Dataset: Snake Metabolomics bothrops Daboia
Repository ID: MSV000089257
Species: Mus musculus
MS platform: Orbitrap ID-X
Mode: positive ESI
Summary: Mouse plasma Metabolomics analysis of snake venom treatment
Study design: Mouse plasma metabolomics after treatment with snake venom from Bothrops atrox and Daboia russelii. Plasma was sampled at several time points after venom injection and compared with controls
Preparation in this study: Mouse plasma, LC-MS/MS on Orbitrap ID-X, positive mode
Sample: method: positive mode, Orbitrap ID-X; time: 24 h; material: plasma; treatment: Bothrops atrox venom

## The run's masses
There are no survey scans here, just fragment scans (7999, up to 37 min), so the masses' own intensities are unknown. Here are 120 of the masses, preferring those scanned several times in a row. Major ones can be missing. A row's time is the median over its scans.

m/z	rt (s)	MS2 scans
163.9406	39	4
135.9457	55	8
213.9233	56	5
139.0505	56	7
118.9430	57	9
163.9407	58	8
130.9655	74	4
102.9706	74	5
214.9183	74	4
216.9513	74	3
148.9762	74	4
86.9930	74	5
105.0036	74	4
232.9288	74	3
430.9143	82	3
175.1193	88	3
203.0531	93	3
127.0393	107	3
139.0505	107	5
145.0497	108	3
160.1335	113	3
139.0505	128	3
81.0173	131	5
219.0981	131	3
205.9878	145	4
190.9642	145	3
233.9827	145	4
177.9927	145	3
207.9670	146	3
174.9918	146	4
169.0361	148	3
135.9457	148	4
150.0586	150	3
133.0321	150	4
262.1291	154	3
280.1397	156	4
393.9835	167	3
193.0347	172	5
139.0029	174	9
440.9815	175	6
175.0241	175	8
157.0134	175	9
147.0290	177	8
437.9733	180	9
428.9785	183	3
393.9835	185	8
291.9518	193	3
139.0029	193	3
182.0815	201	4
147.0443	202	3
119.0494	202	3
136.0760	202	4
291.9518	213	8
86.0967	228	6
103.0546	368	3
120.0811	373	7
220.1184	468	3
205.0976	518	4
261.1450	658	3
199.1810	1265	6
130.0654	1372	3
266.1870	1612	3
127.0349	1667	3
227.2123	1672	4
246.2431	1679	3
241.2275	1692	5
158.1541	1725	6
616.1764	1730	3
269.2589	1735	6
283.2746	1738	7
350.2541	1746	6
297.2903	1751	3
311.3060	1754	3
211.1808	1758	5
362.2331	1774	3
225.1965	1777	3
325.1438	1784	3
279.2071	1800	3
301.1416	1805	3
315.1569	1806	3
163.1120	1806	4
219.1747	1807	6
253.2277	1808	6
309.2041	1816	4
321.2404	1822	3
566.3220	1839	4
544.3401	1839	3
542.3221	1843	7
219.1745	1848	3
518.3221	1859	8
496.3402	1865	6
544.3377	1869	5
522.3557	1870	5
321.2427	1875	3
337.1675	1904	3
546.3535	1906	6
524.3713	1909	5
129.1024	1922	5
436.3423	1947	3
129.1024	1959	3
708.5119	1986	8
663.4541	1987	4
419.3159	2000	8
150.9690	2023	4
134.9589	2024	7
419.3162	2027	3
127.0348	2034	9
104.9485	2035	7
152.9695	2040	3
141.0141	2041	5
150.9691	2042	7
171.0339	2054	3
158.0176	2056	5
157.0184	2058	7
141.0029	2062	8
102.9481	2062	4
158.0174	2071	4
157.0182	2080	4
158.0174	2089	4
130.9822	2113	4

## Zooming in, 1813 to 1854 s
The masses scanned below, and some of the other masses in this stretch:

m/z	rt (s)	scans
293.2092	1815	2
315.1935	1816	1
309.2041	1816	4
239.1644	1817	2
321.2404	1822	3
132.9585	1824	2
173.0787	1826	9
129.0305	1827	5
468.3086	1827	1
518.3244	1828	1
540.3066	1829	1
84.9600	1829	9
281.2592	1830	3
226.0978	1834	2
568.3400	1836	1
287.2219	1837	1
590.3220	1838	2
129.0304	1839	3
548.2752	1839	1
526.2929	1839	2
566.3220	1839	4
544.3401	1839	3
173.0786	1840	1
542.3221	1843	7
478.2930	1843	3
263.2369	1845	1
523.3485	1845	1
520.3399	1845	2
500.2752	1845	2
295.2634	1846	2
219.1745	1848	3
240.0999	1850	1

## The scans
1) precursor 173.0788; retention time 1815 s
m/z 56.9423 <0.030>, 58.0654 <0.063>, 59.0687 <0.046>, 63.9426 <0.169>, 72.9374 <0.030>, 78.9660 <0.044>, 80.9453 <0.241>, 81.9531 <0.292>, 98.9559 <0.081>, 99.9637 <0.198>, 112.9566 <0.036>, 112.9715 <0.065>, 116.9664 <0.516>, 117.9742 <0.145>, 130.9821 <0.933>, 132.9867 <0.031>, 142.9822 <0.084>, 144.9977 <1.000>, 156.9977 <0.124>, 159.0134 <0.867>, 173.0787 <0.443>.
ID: Tentative composition C6H14NaO4+. Some main peaks are unassigned, so the spectrum may be mixed.

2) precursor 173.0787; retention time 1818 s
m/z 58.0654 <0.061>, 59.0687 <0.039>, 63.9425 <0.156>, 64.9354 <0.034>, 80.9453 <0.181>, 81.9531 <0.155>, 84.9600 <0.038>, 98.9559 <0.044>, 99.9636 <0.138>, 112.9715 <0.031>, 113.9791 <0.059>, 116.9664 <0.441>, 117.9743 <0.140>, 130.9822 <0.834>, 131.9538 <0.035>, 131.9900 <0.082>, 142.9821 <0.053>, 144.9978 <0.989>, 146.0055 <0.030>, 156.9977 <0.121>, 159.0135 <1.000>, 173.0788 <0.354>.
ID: Tentative composition C6H14NaO4+. Some main peaks are unassigned, so the spectrum may be mixed.

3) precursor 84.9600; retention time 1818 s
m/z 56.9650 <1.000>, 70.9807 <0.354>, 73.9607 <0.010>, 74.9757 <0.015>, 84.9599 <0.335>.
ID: Likely calcium adduct ion: CaCHO2+.

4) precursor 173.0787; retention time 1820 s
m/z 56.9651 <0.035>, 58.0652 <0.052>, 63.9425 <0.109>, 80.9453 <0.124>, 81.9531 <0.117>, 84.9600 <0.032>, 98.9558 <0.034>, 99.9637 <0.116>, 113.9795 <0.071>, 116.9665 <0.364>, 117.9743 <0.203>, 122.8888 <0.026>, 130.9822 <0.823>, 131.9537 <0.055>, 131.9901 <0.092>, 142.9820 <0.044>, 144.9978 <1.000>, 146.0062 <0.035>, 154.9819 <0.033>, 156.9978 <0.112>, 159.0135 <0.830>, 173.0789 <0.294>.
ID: Tentative composition C6H14NaO4+. Some main peaks are unassigned, so the spectrum may be mixed.

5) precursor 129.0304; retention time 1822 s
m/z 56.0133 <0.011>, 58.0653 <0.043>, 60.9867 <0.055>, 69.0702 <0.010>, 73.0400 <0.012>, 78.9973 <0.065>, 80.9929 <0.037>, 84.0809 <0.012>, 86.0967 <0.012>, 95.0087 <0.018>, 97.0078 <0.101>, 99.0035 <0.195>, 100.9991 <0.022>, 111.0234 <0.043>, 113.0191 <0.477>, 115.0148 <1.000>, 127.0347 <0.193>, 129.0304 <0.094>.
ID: Likely magnesium adduct ion: MgC6H5N2+.

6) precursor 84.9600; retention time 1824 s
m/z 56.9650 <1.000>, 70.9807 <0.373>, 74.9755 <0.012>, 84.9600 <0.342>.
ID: Likely calcium adduct ion: CaCHO2+.

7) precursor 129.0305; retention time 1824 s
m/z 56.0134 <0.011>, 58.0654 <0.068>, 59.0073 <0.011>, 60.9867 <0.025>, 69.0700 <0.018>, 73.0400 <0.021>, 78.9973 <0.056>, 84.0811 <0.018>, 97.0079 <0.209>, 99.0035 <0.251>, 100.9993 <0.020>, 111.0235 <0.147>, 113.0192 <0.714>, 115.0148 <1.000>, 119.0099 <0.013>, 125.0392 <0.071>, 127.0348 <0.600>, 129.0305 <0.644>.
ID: Likely magnesium adduct ion: MgC6H5N2+.

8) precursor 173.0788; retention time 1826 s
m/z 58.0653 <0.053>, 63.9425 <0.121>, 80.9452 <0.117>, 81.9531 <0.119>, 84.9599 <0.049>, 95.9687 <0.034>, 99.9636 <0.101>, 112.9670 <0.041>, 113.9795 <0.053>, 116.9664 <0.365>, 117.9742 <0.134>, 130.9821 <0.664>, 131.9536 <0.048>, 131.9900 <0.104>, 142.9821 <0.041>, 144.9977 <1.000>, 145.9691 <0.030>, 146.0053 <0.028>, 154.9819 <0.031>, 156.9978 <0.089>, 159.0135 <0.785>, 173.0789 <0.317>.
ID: Tentative composition C6H14NaO4+. Some main peaks are unassigned, so the spectrum may be mixed.

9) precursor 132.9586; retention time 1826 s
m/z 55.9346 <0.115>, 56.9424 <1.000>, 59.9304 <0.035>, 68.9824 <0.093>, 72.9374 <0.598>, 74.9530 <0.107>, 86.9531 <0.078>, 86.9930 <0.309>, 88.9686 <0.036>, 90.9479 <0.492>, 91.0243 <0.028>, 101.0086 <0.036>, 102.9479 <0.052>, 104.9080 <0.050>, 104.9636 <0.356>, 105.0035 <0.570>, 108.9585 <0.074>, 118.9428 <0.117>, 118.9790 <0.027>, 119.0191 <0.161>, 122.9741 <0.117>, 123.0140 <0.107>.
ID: Reads as inorganic or metal-containing ion.

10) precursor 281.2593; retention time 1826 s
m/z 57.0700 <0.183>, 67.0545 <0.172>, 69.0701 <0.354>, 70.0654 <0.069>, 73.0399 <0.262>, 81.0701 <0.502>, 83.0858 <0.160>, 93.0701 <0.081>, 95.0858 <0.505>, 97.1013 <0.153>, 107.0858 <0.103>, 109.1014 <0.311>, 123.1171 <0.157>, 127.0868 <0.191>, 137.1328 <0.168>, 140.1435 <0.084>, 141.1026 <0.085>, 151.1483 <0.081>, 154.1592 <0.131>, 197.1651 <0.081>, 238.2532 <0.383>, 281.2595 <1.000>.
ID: Tentative composition C17H33N2O+. A better scan would help confirm this.
Annotated peaks: 281.2595 C17H33N2O+ precursor; 238.2532 C16H32N+ (HNCO lost); 197.1651 C11H21N2O+ (C6H12 lost); 154.1592 C10H20N+; 151.1483 C11H19+; 141.1026 C7H13N2O+; 140.1435 C9H18N+; 137.1328 C10H17+; 127.0868 C6H11N2O+; 123.1171 C9H15+; 109.1014 C8H13+; 107.0858 C8H11+; 97.1013 C7H13+; 95.0858 C7H11+; 93.0701 C7H9+; 83.0858 C6H11+; 81.0701 C6H9+; 73.0399 C2H5N2O+; 70.0654 C4H8N+; 69.0701 C5H9+; 67.0545 C5H7+; 57.0700 C4H9+

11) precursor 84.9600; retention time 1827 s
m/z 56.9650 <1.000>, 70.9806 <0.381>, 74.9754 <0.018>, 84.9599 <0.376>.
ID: Likely calcium adduct ion: CaCHO2+.

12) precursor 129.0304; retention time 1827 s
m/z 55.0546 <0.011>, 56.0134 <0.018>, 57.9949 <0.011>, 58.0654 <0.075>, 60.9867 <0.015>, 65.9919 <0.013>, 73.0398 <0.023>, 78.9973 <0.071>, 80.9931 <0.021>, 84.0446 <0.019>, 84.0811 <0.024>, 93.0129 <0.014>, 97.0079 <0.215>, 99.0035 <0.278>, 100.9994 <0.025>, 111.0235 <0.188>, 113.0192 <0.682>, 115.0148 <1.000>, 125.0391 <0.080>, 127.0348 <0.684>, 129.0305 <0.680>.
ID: Likely magnesium adduct ion: MgC6H5N2+.

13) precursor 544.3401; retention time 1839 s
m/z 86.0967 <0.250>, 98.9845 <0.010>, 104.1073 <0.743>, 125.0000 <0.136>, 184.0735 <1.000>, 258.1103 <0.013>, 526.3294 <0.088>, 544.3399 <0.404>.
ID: Level 3: LPC 20:4 | C28H50NO7P | [M+H]+.
Annotated peaks: 544.3399 C28H51NO7P+ precursor; 526.3294 C28H49NO6P+ (H2O lost); 184.0735 C5H15NO4P+; 125.0000 C2H6O4P+; 104.1073 C5H14NO+; 86.0967 C5H12N+

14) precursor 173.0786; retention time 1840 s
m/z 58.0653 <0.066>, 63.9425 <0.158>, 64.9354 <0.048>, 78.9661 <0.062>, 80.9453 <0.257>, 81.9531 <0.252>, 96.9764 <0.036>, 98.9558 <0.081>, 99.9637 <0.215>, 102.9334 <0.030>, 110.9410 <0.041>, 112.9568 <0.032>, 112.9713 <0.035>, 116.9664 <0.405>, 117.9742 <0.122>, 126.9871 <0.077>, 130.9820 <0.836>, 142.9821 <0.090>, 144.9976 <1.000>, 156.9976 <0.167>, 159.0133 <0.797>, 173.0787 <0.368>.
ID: Tentative composition C6H14NaO4+. Some main peaks are unassigned, so the spectrum may be mixed.

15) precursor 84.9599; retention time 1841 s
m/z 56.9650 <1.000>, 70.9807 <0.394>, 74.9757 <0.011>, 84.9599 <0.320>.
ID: Likely calcium adduct ion: CaCHO2+.

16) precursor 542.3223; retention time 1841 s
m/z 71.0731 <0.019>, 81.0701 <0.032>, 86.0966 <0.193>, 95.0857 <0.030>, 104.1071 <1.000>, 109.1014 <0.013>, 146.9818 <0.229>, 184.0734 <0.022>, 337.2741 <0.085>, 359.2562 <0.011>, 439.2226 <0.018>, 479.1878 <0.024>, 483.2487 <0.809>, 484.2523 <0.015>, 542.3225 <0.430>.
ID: Likely formula C26H50NO7P ([M+Na]+, ion C26H50NNaO7P+). Likely class: Glycerophospholipids.
Annotated peaks: 542.3225 C26H50NNaO7P+ precursor; 483.2487 C23H41NaO7P+ (C3H9N lost); 337.2741 C21H37O3+; 146.9818 C2H5NaO4P+; 104.1071 C5H14NO+; 86.0966 C5H12N+

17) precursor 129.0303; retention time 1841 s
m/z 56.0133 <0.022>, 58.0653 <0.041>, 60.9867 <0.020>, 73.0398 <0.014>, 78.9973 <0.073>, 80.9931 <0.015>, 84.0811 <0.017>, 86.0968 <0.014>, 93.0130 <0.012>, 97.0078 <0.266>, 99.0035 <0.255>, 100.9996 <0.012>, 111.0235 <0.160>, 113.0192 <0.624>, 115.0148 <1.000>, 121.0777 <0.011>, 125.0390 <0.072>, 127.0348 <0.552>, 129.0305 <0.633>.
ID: Likely magnesium adduct ion: MgC6H5N2+.

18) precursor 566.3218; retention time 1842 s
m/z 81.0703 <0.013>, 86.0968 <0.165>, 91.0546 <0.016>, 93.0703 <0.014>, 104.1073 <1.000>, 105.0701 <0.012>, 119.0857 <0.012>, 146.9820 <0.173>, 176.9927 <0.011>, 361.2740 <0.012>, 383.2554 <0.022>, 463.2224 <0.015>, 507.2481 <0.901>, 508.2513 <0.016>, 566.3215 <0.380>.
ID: Comes out with scan 13, and together they fit one molecule, C28H50NO7P, as [M+H]+ there and [M+Na]+ here. A weak lead: LPC 20:4, C28H50NO7P, [M+Na]+.
Annotated peaks: 566.3215 C28H50NNaO7P+ precursor; 507.2481 C25H41NaO7P+ (C3H9N lost); 146.9820 C2H5NaO4P+; 104.1073 C5H14NO+; 86.0968 C5H12N+

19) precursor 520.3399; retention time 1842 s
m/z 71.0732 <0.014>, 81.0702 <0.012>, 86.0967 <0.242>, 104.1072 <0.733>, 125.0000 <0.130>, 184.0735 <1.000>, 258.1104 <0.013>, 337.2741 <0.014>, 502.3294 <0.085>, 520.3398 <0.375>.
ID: Appears at about the same time as scan 16, and the two masses fit one molecule, C26H50NO7P, as [M+Na]+ there and [M+H]+ here. LPC 18:2, C26H50NO7P, [M+H]+; lysophosphatidylcholine by its class-specific fragments.
Annotated peaks: 520.3398 C26H51NO7P+ precursor; 502.3294 C26H49NO6P+ (H2O lost); 184.0735 C5H15NO4P+; 125.0000 C2H6O4P+; 104.1072 C5H14NO+; 86.0967 C5H12N+

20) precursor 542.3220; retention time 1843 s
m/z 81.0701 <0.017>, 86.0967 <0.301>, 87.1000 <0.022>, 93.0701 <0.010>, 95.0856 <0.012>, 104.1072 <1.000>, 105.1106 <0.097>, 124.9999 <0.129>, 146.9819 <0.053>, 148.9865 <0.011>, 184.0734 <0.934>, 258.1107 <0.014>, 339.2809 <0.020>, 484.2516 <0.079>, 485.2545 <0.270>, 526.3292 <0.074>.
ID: Comes out with scan 19, and together they fit one molecule, C26H50NO7P, as [M+H]+ there and [M+Na]+ here. From this scan alone: Likely the lipid LPC 20:5 (C28H48NO7P, [M+H]+).
Annotated peaks: 485.2545 C24H40NO7P+•; 184.0734 C5H15NO4P+; 124.9999 C2H6O4P+; 104.1072 C5H14NO+; 86.0967 C5H12N+

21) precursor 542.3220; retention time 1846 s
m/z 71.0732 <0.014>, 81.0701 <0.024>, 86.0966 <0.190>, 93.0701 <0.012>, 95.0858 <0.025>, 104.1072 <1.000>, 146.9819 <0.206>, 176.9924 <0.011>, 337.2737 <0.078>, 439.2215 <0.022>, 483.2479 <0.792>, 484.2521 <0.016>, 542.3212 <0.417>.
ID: Appears at about the same time as scan 19, and the two masses fit one molecule, C26H50NO7P, as [M+H]+ there and [M+Na]+ here. The ion is then C26H50NNaO7P+.
Annotated peaks: 542.3212 C26H50NNaO7P+ precursor; 483.2479 C23H41NaO7P+ (C3H9N lost); 337.2737 C21H37O3+; 146.9819 C2H5NaO4P+; 104.1072 C5H14NO+; 86.0966 C5H12N+

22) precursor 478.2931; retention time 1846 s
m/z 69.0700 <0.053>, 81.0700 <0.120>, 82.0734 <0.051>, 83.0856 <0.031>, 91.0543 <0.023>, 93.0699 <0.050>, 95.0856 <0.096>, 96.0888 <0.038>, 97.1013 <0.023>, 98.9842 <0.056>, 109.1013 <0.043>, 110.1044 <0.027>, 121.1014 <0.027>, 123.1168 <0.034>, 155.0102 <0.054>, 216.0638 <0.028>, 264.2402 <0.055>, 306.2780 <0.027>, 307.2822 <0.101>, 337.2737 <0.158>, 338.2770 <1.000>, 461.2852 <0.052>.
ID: Tentative composition C23H45NO7P+.

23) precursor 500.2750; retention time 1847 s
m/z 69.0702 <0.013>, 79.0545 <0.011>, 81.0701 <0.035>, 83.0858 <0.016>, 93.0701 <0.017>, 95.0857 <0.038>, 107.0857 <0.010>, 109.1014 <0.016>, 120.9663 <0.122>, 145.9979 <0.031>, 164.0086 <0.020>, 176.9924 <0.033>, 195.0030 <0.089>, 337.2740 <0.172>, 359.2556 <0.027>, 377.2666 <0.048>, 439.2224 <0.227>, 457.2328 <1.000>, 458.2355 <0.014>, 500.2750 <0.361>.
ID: A weak lead: LPE 18:2, C23H44NO7P, [M+Na]+.
Annotated peaks: 500.2750 C23H44NNaO7P+ precursor; 457.2328 C21H39NaO7P+ (C2H5N lost); 439.2224 C21H37NaO6P+ (C2H7NO lost); 377.2666 C21H38NaO4+; 337.2740 C21H37O3+; 195.0030 C3H9NaO6P+

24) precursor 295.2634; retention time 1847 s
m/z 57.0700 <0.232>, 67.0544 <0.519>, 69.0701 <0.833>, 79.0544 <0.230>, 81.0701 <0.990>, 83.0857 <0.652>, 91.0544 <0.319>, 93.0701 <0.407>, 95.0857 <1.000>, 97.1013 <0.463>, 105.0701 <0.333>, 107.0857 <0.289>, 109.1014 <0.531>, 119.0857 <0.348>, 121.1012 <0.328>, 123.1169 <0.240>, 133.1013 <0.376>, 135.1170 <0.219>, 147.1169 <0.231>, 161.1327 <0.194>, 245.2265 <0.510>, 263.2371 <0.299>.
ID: A weak lead: FA 18:1;O methyl ester, C19H36O3, [M+H-H2O]+.
Annotated peaks: 263.2371 C18H31O+ (CH4O lost); 245.2265 C18H29+; 161.1327 C12H17+; 147.1169 C11H15+; 135.1170 C10H15+; 133.1013 C10H13+; 123.1169 C9H15+; 121.1012 C9H13+; 119.0857 C9H11+; 109.1014 C8H13+; 107.0857 C8H11+; 105.0701 C8H9+; 97.1013 C7H13+; 95.0857 C7H11+; 93.0701 C7H9+; 91.0544 C7H7+; 83.0857 C6H11+; 81.0701 C6H9+; 79.0544 C6H7+; 69.0701 C5H9+; 67.0544 C5H7+; 57.0700 C4H9+

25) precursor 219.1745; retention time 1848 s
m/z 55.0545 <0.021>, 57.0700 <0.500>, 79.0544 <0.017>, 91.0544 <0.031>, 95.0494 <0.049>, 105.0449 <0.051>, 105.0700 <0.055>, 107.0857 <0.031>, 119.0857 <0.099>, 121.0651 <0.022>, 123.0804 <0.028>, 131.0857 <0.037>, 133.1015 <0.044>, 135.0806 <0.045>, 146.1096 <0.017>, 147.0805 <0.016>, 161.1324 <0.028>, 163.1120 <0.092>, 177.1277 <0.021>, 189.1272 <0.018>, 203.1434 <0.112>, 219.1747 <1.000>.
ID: [M+H-H2O]+ of C15H24O2; best candidate, uncertain: 3,5-Di-tert-butyl-4-hydroxybenzyl alcohol, CC(C)(C)c1cc(CO)cc(C(C)(C)C)c1O. Likely class: Benzene and substituted derivatives.
Ranked candidates: 3,5-Di-tert-butyl-4-hydroxybenzyl alcohol, CC(C)(C)c1cc(CO)cc(C(C)(C)C)c1O as [M+H-H2O]+ (0.53); C=C1C=C(C(C)(C)C)C(=O)C(C(C)(C)C)=C1 as [M+H]+ (0.05); something else (0.42)
Annotated peaks: 219.1747 C15H23O+ precursor; 203.1434 C14H19O+ (CH4 lost); 177.1277 C12H17O+ (C3H6 lost); 163.1120 C11H15O+ (C4H8 lost); 161.1324 C12H17+ (C3H6O lost); 135.0806 C9H11O+ (C6H12 lost); 133.1015 C10H13+ (C5H10O lost); 131.0857 C10H11+ (C5H12O lost); 123.0804 C8H11O+ (C7H12 lost); 121.0651 C8H9O+ (C7H14 lost); 119.0857 C9H11+; 107.0857 C8H11+; 105.0700 C8H9+; 95.0494 C6H7O+; 91.0544 C7H7+; 57.0700 C4H9+; 55.0545 C4H7+

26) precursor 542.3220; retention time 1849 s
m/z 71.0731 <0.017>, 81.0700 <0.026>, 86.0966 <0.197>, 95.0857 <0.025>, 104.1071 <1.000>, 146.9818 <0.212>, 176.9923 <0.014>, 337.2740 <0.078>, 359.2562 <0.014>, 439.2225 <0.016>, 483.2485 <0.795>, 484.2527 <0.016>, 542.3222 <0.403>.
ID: Elutes with scan 19, and the two masses fit one molecule, C26H50NO7P, as [M+H]+ there and [M+Na]+ here. So this ion is probably C26H50NNaO7P+.
Annotated peaks: 542.3222 C26H50NNaO7P+ precursor; 483.2485 C23H41NaO7P+ (C3H9N lost); 337.2740 C21H37O3+; 146.9818 C2H5NaO4P+; 104.1071 C5H14NO+; 86.0966 C5H12N+

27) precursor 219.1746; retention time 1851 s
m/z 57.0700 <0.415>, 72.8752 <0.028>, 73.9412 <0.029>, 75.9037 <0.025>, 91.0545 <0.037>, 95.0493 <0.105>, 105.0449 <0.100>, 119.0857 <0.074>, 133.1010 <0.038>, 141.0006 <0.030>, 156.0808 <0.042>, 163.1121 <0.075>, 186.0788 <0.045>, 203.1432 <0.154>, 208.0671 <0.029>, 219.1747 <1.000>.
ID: Likely formula C15H22O ([M+H]+, ion C15H23O+).
Ranked candidates: 3,5-Di-tert-butylbenzaldehyde, CC(C)(C)c1cc(C=O)cc(C(C)(C)C)c1 as [M+H]+ (0.14); 3,5-Di-tert-butyl-4-hydroxybenzyl alcohol, CC(C)(C)c1cc(CO)cc(C(C)(C)C)c1O as [M+H-H2O]+ (0.03); something else (0.83)
Annotated peaks: 219.1747 C15H23O+ precursor; 203.1432 C14H19O+ (CH4 lost); 163.1121 C11H15O+ (C4H8 lost); 133.1010 C10H13+ (C5H10O lost); 119.0857 C9H11+; 95.0493 C6H7O+; 91.0545 C7H7+; 57.0700 C4H9+

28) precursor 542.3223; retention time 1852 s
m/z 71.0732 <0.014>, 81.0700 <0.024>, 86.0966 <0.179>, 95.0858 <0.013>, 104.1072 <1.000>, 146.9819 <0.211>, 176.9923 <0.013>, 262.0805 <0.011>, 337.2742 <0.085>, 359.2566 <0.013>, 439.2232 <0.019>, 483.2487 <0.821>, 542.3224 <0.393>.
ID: Comes out with scan 19, and the two masses fit one molecule, C26H50NO7P, as [M+H]+ there and [M+Na]+ here. That would make the ion C26H50NNaO7P+.
Annotated peaks: 542.3224 C26H50NNaO7P+ precursor; 483.2487 C23H41NaO7P+ (C3H9N lost); 337.2742 C21H37O3+; 146.9819 C2H5NaO4P+; 104.1072 C5H14NO+; 86.0966 C5H12N+

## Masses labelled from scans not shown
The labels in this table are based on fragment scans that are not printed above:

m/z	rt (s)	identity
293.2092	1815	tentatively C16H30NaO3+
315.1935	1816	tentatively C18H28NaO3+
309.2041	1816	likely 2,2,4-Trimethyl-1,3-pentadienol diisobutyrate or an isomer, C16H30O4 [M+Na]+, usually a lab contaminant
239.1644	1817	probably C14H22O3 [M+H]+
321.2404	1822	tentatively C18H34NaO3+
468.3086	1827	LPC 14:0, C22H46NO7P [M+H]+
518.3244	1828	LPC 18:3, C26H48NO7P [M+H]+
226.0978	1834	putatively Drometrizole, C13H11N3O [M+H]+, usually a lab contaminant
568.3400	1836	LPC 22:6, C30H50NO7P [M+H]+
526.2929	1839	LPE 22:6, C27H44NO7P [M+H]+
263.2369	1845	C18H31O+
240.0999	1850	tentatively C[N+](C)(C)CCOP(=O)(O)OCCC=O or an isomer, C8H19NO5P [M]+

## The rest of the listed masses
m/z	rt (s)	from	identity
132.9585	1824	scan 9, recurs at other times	probably an inorganic or metal-containing ion (perhaps background, or a peak's tail)
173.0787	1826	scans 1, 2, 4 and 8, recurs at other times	tentatively C6H14NaO4+ (the spectrum may be mixed) (perhaps background, or a peak's tail)
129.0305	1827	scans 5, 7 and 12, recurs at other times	probably a magnesium adduct ion (perhaps background, or a peak's tail)
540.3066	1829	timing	probably [M+Na]+ of the molecule that gives 518.3244 (LPC 18:3)
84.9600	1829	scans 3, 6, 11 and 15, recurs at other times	probably a calcium adduct ion (perhaps background, or a peak's tail)
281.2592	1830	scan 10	tentatively C17H33N2O+
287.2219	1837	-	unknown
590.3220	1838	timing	probably [M+Na]+ of the molecule that gives 568.3400 (LPC 22:6)
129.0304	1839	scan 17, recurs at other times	probably a magnesium adduct ion (perhaps background, or a peak's tail)
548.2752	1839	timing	probably [M+Na]+ of the molecule that gives 526.2929 (LPE 22:6)
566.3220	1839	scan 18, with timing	probably [M+Na]+ of the molecule that gives 544.3401 (LPC 20:4)
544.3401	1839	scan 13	LPC 20:4, C28H50NO7P [M+H]+
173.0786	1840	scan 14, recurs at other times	tentatively C6H14NaO4+ (the spectrum may be mixed) (perhaps background, or a peak's tail)
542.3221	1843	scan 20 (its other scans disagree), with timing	likely LPC 20:5, C28H48NO7P [M+H]+, though it may just be [M+Na]+ of the molecule that gives 520.3399 (LPC 18:2)
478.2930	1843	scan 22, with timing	probably [M+H]+ of the molecule that gives 500.2752 (tentatively LPE 18:2)
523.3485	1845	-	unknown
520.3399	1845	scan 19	LPC 18:2, C26H50NO7P [M+H]+
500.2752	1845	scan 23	tentatively LPE 18:2, C23H44NO7P [M+Na]+
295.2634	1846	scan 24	tentatively FA 18:1;O methyl ester, C19H36O3 [M+H-H2O]+
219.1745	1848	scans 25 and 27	tentatively 3,5-Di-tert-butyl-4-hydroxybenzyl alcohol, C15H24O2 [M+H-H2O]+, usually a lab contaminant

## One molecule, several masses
- At 1828 s, 2 masses probably come from one molecule, LPC 18:3 (C26H48NO7P): 518.3244 [M+H]+ and 540.3066 [M+Na]+.
- At 1836 s, 2 masses probably come from one molecule, LPC 22:6 (C30H50NO7P): 568.3400 [M+H]+ and 590.3220 [M+Na]+.
- At 1839 s, 2 masses probably come from one molecule, LPE 22:6 (C27H44NO7P): 526.2929 [M+H]+ and 548.2752 [M+Na]+.
- At 1839 s, 2 masses probably come from one molecule, LPC 20:4 (C28H50NO7P): 544.3401 [M+H]+ and 566.3220 [M+Na]+.
- At 1845 s, 2 masses probably come from one molecule, tentatively LPE 18:2 (C23H44NO7P): 500.2752 [M+Na]+ and 478.2930 [M+H]+.